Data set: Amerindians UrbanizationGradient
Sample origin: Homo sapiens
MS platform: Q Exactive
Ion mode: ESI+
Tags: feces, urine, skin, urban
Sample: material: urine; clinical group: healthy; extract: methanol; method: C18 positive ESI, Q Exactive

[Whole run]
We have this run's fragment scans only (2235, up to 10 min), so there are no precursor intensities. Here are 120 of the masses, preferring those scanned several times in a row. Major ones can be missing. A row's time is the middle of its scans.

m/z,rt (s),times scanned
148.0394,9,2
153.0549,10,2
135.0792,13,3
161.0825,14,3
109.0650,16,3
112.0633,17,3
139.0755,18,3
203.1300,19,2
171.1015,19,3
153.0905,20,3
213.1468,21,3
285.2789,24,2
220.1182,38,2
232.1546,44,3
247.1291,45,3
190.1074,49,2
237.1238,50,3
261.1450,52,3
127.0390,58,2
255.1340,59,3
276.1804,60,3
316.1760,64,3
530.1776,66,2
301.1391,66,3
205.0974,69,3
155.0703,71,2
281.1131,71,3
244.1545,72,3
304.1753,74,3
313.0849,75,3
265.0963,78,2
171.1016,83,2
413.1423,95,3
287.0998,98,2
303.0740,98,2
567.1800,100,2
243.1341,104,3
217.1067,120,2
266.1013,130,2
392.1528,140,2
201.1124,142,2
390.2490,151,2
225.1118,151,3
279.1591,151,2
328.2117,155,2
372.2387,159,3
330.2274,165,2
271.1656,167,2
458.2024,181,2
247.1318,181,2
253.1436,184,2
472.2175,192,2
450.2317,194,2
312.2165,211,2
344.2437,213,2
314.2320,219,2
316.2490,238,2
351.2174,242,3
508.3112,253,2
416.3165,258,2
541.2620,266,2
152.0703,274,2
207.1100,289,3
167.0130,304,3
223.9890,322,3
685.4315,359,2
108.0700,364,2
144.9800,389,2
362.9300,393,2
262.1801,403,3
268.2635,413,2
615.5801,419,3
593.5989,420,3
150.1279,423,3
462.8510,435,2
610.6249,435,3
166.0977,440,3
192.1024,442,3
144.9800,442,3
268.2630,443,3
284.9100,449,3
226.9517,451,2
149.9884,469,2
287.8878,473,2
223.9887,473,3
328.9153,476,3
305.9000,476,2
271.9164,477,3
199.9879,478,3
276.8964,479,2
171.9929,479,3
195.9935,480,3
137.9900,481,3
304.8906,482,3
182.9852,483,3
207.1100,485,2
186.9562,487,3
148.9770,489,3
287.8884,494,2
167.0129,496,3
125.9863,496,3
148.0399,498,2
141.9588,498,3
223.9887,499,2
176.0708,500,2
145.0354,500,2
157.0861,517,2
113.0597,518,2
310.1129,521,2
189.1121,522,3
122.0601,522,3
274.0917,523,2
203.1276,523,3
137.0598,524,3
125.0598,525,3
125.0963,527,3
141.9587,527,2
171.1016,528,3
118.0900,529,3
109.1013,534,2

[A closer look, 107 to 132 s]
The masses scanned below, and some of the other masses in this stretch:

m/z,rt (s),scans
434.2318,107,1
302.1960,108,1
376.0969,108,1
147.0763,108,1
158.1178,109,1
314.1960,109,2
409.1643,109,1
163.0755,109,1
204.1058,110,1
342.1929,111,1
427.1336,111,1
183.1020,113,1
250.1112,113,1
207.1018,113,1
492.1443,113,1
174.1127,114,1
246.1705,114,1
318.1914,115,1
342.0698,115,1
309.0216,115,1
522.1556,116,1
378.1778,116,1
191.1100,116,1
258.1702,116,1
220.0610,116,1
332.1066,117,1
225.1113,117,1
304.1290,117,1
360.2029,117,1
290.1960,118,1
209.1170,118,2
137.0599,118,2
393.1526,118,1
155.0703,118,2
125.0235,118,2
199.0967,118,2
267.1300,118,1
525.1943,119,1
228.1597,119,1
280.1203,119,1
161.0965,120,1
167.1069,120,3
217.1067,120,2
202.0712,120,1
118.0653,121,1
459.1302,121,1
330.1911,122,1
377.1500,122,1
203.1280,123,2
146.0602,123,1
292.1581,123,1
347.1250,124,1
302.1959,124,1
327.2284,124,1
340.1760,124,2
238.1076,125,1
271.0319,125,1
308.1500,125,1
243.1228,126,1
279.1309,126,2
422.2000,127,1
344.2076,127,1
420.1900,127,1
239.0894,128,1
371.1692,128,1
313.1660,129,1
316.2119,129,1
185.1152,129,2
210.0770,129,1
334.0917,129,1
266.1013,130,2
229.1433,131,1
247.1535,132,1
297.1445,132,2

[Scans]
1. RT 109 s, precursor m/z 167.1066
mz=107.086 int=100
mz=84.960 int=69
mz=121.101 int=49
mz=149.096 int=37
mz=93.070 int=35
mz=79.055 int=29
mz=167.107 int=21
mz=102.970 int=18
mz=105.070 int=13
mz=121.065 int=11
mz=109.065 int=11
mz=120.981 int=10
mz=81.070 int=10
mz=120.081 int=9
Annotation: The ion is C10H15O2+.
Peak assignments:
79.055: C6H7+
81.070: C6H9+
93.070: C7H9+
105.070: C8H9+
107.086: C8H11+
109.065: C7H9O+
121.065: C8H9O+
121.101: C9H13+
149.096: C10H13O+
167.107: precursor

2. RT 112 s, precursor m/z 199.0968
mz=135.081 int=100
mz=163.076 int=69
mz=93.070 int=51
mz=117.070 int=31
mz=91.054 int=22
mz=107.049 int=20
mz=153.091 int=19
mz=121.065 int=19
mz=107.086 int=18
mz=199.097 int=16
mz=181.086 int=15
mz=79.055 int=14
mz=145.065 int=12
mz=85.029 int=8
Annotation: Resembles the [M+H]+ spectrum of Alyxialactone (CC1C(O)CC2C(CO)C(=O)OCC12, m/z 201.1121); the precursor differs by -H2. (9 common, 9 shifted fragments) So [M+H]+ of C10H14O4. Treat the relationship as a lead only.
Peak assignments:
79.055: C6H7+
91.054: C7H7+
93.070: C7H9+
107.049: C7H7O+
107.086: C8H11+
117.070: C9H9+
121.065: C8H9O+
135.081: C9H11O+
145.065: C10H9O+
153.091: C9H13O2+
163.076: C10H11O2+
181.086: C10H13O3+
199.097: precursor

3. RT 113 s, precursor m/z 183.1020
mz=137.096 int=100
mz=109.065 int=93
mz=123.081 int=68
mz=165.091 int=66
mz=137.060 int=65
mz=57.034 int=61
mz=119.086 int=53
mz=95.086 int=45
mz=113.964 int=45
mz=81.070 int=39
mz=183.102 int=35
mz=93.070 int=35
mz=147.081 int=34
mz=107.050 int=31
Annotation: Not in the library, but it fragments like Dihydroactinidiolide (CC1(C)CCCC2(C)OC(=O)C=C12) offset by +1.9793 = +O -CH2. 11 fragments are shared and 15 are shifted. Likely C10H14O3, observed as [M+H]+. The scaffold is a hypothesis.
Peak assignments:
57.034: C3H5O+
81.070: C6H9+
93.070: C7H9+
95.086: C7H11+
107.050: C7H7O+
109.065: C7H9O+
119.086: C9H11+
123.081: C8H11O+
137.096: C9H13O+
147.081: C10H11O+
165.091: C10H13O2+
183.102: precursor

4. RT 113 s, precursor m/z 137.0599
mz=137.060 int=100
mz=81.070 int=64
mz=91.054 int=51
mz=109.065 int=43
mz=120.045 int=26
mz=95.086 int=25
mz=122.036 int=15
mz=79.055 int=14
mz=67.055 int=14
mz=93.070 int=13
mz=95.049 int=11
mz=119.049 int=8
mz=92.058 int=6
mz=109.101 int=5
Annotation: The ion is C8H9O2+.
Peak assignments:
67.055: C5H7+
79.055: C6H7+
81.070: C6H9+
91.054: C7H7+
93.070: C7H9+
95.049: C6H7O+
109.065: C7H9O+
119.049: C8H7O+
122.036: C7H6O2+•
137.060: precursor

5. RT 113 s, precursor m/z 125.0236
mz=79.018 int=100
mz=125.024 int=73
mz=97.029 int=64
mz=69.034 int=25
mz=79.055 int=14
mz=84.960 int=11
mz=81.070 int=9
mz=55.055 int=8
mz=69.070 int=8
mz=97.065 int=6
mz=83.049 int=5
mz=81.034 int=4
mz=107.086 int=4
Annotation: Ion C6H5O3+, likely [M+H]+ of C6H4O3; structure open.
Peak assignments:
69.034: C4H5O+
79.018: C5H3O+
81.034: C5H5O+
97.029: C5H5O2+
125.024: precursor
Candidates for C6H4O3 [M+H]+, with the chance of each:
2,5-Furandicarboxaldehyde, O=Cc1ccc(C=O)o1: 6%
6-oxopyran-3-carbaldehyde, O=Cc1ccc(=O)oc1: 4%
2-(5-oxofuran-2-ylidene)acetaldehyde, O=CC=C1C=CC(=O)O1: 4%
7,8-dioxabicyclo[4.2.0]octa-1,3,5-trien-2-ol, Oc1cccc2ooc12: 3%
something else: 83%

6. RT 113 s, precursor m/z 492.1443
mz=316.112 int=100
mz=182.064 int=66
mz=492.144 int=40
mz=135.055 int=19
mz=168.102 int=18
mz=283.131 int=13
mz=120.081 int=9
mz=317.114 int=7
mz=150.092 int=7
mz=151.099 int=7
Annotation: Tentative composition C22H26N3O8S+.
Peak assignments:
120.081: C8H10N+
135.055: C7H7N2O+
150.092: C9H12NO+
168.102: C9H14NO2+
182.064: C9H12NOS+
316.112: C16H18N3O2S+
492.144: precursor
Candidates for C22H25N3O8S [M+H]+, with the chance of each:
COc1c(C)cnc(CSc2nc3ccc(OC4OC(C(=O)O)C(O)C(O)C4O)cc3[nH]2)c1C (in silico): 17%
something else: 83%

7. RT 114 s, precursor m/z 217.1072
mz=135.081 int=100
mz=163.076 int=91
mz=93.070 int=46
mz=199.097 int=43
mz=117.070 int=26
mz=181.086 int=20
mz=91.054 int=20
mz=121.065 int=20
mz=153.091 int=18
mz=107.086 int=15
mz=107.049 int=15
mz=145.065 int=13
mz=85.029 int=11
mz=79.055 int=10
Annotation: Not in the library, but it fragments like Hydroxysebacic acid (O=C(O)CCCCCCC(O)CC(=O)O) offset by -2.0157 = -H2. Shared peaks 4, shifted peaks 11. That gives C10H16O5 ([M+H]+). The formula is firmer than the structure.
Peak assignments:
79.055: C6H7+
91.054: C7H7+
93.070: C7H9+
107.086: C8H11+
117.070: C9H9+
121.065: C8H9O+
135.081: C9H11O+
145.065: C10H9O+
153.091: C9H13O2+
163.076: C10H11O2+
181.086: C10H13O3+
199.097: C10H15O4+

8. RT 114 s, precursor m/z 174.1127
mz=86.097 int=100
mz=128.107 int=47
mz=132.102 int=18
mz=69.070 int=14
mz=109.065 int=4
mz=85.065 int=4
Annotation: Tentatively N-acetyl-l-leucine, CC(=O)NC(CC(C)C)C(=O)O or a related isomer (C8H15NO3, [M+H]+).
Peak assignments:
69.070: C5H9+
85.065: C5H9O+
86.097: C5H12N+
109.065: C7H9O+
128.107: C7H14NO+
132.102: C6H14NO2+

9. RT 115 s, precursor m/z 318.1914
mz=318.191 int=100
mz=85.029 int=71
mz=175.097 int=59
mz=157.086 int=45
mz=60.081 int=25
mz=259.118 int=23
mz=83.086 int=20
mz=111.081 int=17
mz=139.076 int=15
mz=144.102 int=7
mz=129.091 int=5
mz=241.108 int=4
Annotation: Tentatively the lipid CAR 8:1;O2 (C15H27NO6, [M+H]+).
Peak assignments:
60.081: C3H10N+
83.086: C6H11+
85.029: C4H5O2+
111.081: C7H11O+
129.091: C7H13O2+
139.076: C8H11O2+
144.102: C7H14NO2+
157.086: C8H13O3+
175.097: C8H15O4+
241.108: C12H17O5+
259.118: C12H19O6+
318.191: precursor

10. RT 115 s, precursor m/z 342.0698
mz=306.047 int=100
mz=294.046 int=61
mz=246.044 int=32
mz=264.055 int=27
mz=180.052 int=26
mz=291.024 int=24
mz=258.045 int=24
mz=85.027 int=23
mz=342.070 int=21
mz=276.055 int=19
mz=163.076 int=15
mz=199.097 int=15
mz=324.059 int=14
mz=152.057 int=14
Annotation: Mass differences fit H2O to 324.059.

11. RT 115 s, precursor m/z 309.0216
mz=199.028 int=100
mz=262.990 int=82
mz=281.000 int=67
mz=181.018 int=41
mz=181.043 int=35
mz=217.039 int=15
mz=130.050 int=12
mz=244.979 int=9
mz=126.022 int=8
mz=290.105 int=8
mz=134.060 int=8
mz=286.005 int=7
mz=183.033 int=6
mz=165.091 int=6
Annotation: Reads as calcium adduct ion (CaC11H13N2O4S+).

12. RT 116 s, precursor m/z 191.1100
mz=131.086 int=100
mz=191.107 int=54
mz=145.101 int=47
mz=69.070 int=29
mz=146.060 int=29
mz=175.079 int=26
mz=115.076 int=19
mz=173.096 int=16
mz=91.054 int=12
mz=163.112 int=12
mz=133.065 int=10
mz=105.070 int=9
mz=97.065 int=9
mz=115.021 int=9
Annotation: Small ions: 115.076 C6H11O2+, 69.070 C5H9+.

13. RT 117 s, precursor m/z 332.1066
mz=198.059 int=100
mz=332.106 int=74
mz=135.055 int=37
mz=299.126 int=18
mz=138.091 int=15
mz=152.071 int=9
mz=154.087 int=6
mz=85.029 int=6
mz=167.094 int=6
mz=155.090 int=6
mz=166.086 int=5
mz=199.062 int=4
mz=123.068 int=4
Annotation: Ion C16H18N3O3S+, likely [M+H]+ of C16H17N3O3S; structure open. Class: Benzimidazoles.
Peak assignments:
85.029: C4H5O2+
135.055: C7H7N2O+
138.091: C8H12NO+
152.071: C8H10NO2+
154.087: C8H12NO2+
166.086: C9H12NO2+
198.059: C9H12NO2S+
299.126: C16H17N3O3+•
332.106: precursor
Candidates for C16H17N3O3S [M+H]+, with the chance of each:
COc1c(CO)cnc(CSc2nc3ccc(O)cc3[nH]2)c1C (in silico): 15%
COc1c(C)cnc(CSc2nc3ccc(O)cc3[nH]2)c1OC: 8%
something else: 77%

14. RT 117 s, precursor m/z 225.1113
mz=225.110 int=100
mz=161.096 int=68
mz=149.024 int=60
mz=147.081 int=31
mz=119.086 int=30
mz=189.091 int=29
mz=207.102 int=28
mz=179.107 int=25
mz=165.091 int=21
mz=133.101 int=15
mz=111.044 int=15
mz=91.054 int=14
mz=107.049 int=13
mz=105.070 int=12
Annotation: Mass differences fit H2O to 207.102, 2 H2O to 189.091, CH2O2 to 179.107, CH2O2 + H2O to 161.096. Ranked ion formulas (unconfirmed): C12H17O4+ 0.86. Top candidate: [M+H]+ of C12H16O4. If C12H17O4+: fragments: 207.102 C12H15O3+, 189.091 C12H13O2+, 179.107 C11H15O2+, 165.091 C10H13O2+, 161.096 C11H13O+, 147.081 C10H11O+, 133.101 C10H13+, 119.086 C9H11+, 111.044 C6H7O2+, 107.049 C7H7O+, 105.070 C8H9+, 91.054 C7H7+.

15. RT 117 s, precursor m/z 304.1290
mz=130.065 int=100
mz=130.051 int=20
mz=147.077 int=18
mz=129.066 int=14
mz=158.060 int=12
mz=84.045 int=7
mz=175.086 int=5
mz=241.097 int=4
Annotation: Likely indol-3-ylacetylglutamine, NC(=O)CCC(NC(=O)Cc1c[nH]c2ccccc12)C(=O)O (C15H17N3O4, [M+H]+). Class: Carboxylic acids and derivatives.
Peak assignments:
84.045: C4H6NO+
129.066: C5H9N2O2+
130.051: C5H8NO3+ from *C(CCC(N)=O)C(=O)O
130.065: C9H8N+ indolylmethyl (quinolinium)
147.077: C5H11N2O3+ from *NC(CCC(N)=O)C(=O)O
158.060: C10H8NO+ from *C(=O)Cc1c[nH]c2ccccc12
175.086: C10H11N2O+ from *NC(=O)Cc1c[nH]c2ccccc12
241.097: C14H13N2O2+
Candidates for C15H17N3O4 [M+H]+, with the chance of each:
indol-3-ylacetylglutamine, NC(=O)CCC(NC(=O)Cc1c[nH]c2ccccc12)C(=O)O: 72%
something else: 28%

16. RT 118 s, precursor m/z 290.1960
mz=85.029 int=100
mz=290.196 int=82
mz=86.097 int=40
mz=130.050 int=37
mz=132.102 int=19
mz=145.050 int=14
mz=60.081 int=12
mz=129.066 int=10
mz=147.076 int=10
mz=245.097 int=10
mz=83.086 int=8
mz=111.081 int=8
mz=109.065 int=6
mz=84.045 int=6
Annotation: Lipid: CAR 7:0;O (C14H27NO5, [M+H]+).
Peak assignments:
60.081: C3H10N+
83.086: C6H11+
84.045: C4H6NO+
85.029: C4H5O2+
86.097: C5H12N+
109.065: C7H9O+
111.081: C7H11O+
130.050: C5H8NO3+
132.102: C6H14NO2+
145.050: C6H9O4+
290.196: precursor

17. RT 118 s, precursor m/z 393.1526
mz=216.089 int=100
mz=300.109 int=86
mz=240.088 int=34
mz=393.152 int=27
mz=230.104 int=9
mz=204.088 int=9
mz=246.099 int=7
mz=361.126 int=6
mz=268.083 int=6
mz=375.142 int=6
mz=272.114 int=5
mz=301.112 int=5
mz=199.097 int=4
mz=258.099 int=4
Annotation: [M+H]+ of C16H20N6O6; best candidate, uncertain: COC(=O)NC(C(=O)OC)C(O)Cc1c(C)nc2n(C)c3nc[nH]c3c(=O)n12. Class: Carboxylic acids and derivatives.
Peak assignments:
199.097: C10H15O4+
204.088: C9H10N5O+
216.089: C10H10N5O+
230.104: C11H12N5O+
240.088: C12H10N5O+
300.109: C14H14N5O3+
361.126: C15H17N6O5+
375.142: C16H19N6O5+
393.152: precursor
Candidates for C16H20N6O6 [M+H]+, with the chance of each:
COC(=O)NC(C(=O)OC)C(O)Cc1c(C)nc2n(C)c3nc[nH]c3c(=O)n12: 67%
COC(=O)NC(CC(O)c1c(C)nc2n(C)c3nc[nH]c3c(=O)n12)C(=O)OC (in silico): 3%
something else: 30%

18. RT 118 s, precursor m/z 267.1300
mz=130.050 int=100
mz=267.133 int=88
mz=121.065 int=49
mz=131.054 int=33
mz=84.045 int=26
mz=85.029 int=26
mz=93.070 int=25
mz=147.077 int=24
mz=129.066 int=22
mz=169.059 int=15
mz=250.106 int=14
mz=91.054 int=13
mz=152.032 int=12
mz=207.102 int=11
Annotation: Ion C11H20N2NaO4+, likely [M+Na]+ of C11H20N2O4; structure open. Class: Carboxylic acids and derivatives. A better scan would help confirm this.
Peak assignments:
84.045: C4H6NO+
85.029: C4H5O2+
91.054: C7H7+
93.070: C7H9+
121.065: C8H9O+
129.066: C5H9N2O2+
130.050: C5H8NO3+
147.077: C5H11N2O3+
152.032: C5H7NNaO3+
169.059: C5H10N2NaO3+
250.106: C11H17NNaO4+
267.133: precursor
Candidates for C11H20N2O4 [M+Na]+, with the chance of each:
hexanoylglutamine, CCCCCC(=O)NC(CCC(N)=O)C(=O)O: 9%
isocaproylglutamine, CC(C)CCC(=O)NC(CCC(N)=O)C(=O)O: 4%
something else: 87%

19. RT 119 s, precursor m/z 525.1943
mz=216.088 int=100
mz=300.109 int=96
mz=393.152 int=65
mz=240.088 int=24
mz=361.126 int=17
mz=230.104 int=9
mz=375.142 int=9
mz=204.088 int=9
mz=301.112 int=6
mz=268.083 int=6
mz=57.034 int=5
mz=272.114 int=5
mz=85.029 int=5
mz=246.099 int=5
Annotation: [M+H]+ of C21H28N6O10; best candidate, uncertain: COC(=O)NC(C(=O)OC)C(O)Cc1c(C)nc2n(C)c3c(ncn3C3OC(CO)C(O)C3O)c(=O)n12. Class: Purine nucleosides.
Peak assignments:
57.034: C3H5O+
85.029: C4H5O2+
204.088: C9H10N5O+
216.088: C10H10N5O+
230.104: C11H12N5O+
240.088: C12H10N5O+
393.152: C16H21N6O6+
Candidates for C21H28N6O10 [M+H]+, with the chance of each:
COC(=O)NC(C(=O)OC)C(O)Cc1c(C)nc2n(C)c3c(ncn3C3OC(CO)C(O)C3O)c(=O)n12: 59%
something else: 41%

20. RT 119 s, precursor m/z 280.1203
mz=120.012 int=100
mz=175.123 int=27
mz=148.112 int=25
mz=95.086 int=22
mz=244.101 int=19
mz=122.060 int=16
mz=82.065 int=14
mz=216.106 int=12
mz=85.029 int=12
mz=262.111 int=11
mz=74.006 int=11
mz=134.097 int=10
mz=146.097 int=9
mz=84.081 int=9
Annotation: Ion C11H22NO5S+, likely [M+H]+ of C11H21NO5S; structure open.
Peak assignments:
74.006: C2H4NS+
82.065: C5H8N+
84.081: C5H10N+
85.029: C4H5O2+
95.086: C7H11+
120.012: C3H6NO2S+
122.060: C7H8NO+
134.097: C9H12N+
146.097: C10H12N+
148.112: C10H14N+
216.106: C10H18NO2S+
244.101: C11H18NO3S+
262.111: C11H20NO4S+
Candidates for C11H21NO5S [M+H]+, with the chance of each:
CCCCCC(O)C(SCC(N)C(=O)O)C(=O)O (in silico): 15%
something else: 85%

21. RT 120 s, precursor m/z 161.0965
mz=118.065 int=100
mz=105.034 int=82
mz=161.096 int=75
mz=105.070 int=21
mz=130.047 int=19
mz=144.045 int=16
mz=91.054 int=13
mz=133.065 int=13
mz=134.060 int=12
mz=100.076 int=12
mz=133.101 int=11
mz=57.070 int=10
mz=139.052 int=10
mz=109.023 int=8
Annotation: The ion is C11H13O+.

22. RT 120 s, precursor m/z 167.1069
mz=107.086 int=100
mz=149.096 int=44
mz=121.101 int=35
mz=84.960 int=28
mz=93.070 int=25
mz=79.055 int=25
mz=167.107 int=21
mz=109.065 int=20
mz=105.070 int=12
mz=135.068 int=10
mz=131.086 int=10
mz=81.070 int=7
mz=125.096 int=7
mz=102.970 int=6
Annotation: The ion is C10H15O2+.
Peak assignments:
79.055: C6H7+
81.070: C6H9+
93.070: C7H9+
105.070: C8H9+
107.086: C8H11+
109.065: C7H9O+
121.101: C9H13+
125.096: C8H13O+
131.086: C10H11+
149.096: C10H13O+
167.107: precursor

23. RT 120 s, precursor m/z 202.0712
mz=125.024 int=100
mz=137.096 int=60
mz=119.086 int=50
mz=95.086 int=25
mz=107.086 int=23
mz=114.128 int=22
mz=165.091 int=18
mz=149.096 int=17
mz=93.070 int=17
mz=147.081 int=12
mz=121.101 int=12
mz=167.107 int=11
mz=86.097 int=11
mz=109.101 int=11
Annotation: Ion C8H12NO5+, likely [M+NH4]+ of C8H8O5; structure open. Much of the strong signal is not assigned to this ion.

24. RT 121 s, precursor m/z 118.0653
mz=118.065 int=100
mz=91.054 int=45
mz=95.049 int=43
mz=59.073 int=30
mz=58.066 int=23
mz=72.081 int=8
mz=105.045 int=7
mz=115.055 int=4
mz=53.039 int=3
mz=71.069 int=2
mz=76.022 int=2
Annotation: The ion is C8H8N+.

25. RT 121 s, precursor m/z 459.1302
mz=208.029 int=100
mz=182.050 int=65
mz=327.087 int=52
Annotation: Likely CSc1nc(NC(=O)NC(C(=O)O)C(C)O)c2ncn(C3OC(CO)C(O)C3O)c2n1 (C16H22N6O8S, [M+H]+). Class: Purine nucleosides.
Peak assignments:
182.050: C6H8N5S+
208.029: C7H6N5OS+
327.087: C11H15N6O4S+ from *n1cnc2c(NC(=O)NC(C(=O)O)C(C)O)nc(SC)nc21
Candidates for C16H22N6O8S [M+H]+, with the chance of each:
CSc1nc(NC(=O)NC(C(=O)O)C(C)O)c2ncn(C3OC(CO)C(O)C3O)c2n1: 74%
something else: 26%

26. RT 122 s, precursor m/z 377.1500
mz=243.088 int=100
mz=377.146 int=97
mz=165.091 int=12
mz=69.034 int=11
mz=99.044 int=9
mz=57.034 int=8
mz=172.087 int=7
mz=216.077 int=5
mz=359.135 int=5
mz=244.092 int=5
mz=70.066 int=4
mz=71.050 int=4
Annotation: Small ions: 99.044 C5H7O2+, 69.034 C4H5O+, 57.034 C3H5O+. Ranked ion formulas (unconfirmed): C14H25N4O6S+ 0.14.

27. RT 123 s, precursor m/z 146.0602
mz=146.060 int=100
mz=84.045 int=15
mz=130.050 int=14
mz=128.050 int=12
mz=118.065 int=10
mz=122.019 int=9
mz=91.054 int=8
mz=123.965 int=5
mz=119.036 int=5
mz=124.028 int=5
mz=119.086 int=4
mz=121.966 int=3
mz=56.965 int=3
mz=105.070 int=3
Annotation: The ion is C9H8NO+.

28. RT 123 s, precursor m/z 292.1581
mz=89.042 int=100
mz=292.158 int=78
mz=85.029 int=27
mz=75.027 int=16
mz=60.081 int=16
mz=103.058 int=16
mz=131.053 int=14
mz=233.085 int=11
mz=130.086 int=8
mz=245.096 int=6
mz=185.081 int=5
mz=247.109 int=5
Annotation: Tentative composition C13H26NO4S+. A better scan would help confirm this.
Peak assignments:
60.081: C3H10N+
75.027: C3H7S+
85.029: C4H5O2+
89.042: C4H9S+
103.058: C5H11S+
130.086: C6H12NO2+
131.053: C6H11OS+
185.081: C9H13O4+
233.085: C10H17O4S+
292.158: precursor

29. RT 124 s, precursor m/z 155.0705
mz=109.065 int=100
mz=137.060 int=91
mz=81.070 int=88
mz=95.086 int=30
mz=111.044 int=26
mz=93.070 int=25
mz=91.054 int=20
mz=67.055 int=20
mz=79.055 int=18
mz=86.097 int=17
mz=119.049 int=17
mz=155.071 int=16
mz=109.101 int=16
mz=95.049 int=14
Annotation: Mass differences fit H2O to 137.060, CH2O2 to 109.065, CH2O2 + H2O to 91.054, C2H2O3 to 81.070. Small ions: 111.044 C6H7O2+, 109.065 C7H9O+, 95.086 C7H11+, 95.049 C6H7O+, 93.070 C7H9+, 91.054 C7H7+, 81.070 C6H9+, 79.055 C6H7+, 67.055 C5H7+.

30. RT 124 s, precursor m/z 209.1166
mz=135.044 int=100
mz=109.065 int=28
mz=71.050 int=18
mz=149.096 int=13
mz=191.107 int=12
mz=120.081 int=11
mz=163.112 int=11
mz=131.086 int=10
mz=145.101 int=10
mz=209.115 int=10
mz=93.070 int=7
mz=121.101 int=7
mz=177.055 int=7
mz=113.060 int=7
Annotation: Mass differences fit H2O to 191.107, CH2O2 to 163.112, C2H4O2 to 149.096. Ranked ion formulas (unconfirmed): C12H17O3+ 0.86. If C12H17O3+: fragment formulas: 191.107 C12H15O2+, 163.112 C11H15O+, 149.096 C10H13O+, 145.101 C11H13+, 135.044 C8H7O2+, 131.086 C10H11+, 121.101 C9H13+, 113.060 C6H9O2+, 109.065 C7H9O+, 93.070 C7H9+, 71.050 C4H7O+. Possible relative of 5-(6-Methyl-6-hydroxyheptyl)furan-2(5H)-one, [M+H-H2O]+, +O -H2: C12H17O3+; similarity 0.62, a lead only.

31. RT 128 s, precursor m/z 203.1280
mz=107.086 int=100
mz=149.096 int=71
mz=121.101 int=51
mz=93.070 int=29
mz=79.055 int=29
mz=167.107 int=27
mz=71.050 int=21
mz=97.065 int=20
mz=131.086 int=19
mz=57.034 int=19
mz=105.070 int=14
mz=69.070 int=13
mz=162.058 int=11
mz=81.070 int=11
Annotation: The ion is C10H19O4+.
Peak assignments:
57.034: C3H5O+
69.070: C5H9+
71.050: C4H7O+
79.055: C6H7+
81.070: C6H9+
93.070: C7H9+
97.065: C6H9O+
105.070: C8H9+
107.086: C8H11+
121.101: C9H13+
131.086: C10H11+
149.096: C10H13O+
167.107: C10H15O2+

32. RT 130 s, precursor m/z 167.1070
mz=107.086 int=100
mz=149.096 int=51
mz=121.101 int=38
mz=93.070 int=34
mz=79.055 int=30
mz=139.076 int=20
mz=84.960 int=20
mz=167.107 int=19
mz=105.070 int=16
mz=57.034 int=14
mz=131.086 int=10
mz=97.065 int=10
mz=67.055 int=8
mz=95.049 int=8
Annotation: The ion is C10H15O2+.
Peak assignments:
57.034: C3H5O+
67.055: C5H7+
79.055: C6H7+
93.070: C7H9+
95.049: C6H7O+
97.065: C6H9O+
105.070: C8H9+
107.086: C8H11+
121.101: C9H13+
131.086: C10H11+
139.076: C8H11O2+
149.096: C10H13O+
167.107: precursor

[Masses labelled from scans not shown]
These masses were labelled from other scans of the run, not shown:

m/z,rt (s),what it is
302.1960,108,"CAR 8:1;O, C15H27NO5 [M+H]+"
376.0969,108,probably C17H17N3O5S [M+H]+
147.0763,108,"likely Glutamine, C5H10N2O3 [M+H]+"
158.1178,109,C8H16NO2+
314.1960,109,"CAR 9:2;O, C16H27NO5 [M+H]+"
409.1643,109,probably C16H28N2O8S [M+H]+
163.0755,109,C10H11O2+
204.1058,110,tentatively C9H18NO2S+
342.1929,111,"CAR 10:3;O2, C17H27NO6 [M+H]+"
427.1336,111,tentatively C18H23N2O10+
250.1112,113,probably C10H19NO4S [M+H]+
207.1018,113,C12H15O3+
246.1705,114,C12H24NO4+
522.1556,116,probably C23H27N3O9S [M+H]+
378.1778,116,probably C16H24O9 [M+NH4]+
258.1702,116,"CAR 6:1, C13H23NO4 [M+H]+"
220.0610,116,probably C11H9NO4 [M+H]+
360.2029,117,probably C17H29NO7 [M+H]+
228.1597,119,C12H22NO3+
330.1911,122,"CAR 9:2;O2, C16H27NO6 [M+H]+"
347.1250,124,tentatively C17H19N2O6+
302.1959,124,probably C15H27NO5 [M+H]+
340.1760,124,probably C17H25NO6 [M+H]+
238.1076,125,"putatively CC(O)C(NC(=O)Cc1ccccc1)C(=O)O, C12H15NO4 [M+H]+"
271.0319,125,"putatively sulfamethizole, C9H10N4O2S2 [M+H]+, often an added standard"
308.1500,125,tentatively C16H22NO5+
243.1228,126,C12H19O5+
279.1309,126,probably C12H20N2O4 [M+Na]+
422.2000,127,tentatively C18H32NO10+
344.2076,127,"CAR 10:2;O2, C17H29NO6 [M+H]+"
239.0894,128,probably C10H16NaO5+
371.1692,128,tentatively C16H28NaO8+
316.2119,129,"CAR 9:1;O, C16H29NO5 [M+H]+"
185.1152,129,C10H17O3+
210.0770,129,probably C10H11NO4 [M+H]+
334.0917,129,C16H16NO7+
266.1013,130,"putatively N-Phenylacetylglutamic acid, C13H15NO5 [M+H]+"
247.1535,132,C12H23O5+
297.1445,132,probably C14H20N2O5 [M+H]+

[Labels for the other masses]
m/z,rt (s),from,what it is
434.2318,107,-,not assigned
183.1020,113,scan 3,probably C10H14O3 [M+H]+
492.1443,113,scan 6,tentatively C22H26N3O8S+
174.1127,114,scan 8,"tentatively N-acetyl-l-leucine or an isomer, C8H15NO3 [M+H]+"
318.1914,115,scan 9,"tentatively CAR 8:1;O2, C15H27NO6 [M+H]+"
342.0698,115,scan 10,not assigned
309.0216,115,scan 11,probably a calcium adduct ion
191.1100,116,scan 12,not assigned
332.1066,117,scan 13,probably C16H17N3O3S [M+H]+
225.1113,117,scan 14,not assigned
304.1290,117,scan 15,"likely indol-3-ylacetylglutamine, C15H17N3O4 [M+H]+"
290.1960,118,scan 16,"CAR 7:0;O, C14H27NO5 [M+H]+"
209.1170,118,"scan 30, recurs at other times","not assigned (perhaps background, or a peak's tail)"
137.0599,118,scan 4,C8H9O2+
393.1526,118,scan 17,"tentatively COC(=O)NC(C(=O)OC)C(O)Cc1c(C)nc2n(C)c3nc[nH]c3c(=O)n12, C16H20N6O6 [M+H]+"
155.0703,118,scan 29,not assigned
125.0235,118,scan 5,probably C6H4O3 [M+H]+
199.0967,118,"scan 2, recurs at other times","probably C10H14O4 [M+H]+ (perhaps background, or a peak's tail)"
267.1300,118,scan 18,probably C11H20N2O4 [M+Na]+
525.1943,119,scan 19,"tentatively COC(=O)NC(C(=O)OC)C(O)Cc1c(C)nc2n(C)c3c(ncn3C3OC(CO)C(O)C3O)c(=O)n12, C21H28N6O10 [M+H]+"
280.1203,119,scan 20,probably C11H21NO5S [M+H]+
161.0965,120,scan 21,probably C11H13O+
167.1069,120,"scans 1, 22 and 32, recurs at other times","C10H15O2+ (perhaps background, or a peak's tail)"
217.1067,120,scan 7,probably C10H16O5 [M+H]+
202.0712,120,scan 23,probably C8H8O5 [M+NH4]+ (the spectrum may be mixed)
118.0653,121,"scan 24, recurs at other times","probably C8H8N+ (perhaps background, or a peak's tail)"
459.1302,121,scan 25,"likely CSc1nc(NC(=O)NC(C(=O)O)C(C)O)c2ncn(C3OC(CO)C(O)C3O)c2n1, C16H22N6O8S [M+H]+"
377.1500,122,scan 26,not assigned
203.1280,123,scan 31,C10H19O4+
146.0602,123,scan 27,probably C9H8NO+
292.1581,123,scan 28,tentatively C13H26NO4S+
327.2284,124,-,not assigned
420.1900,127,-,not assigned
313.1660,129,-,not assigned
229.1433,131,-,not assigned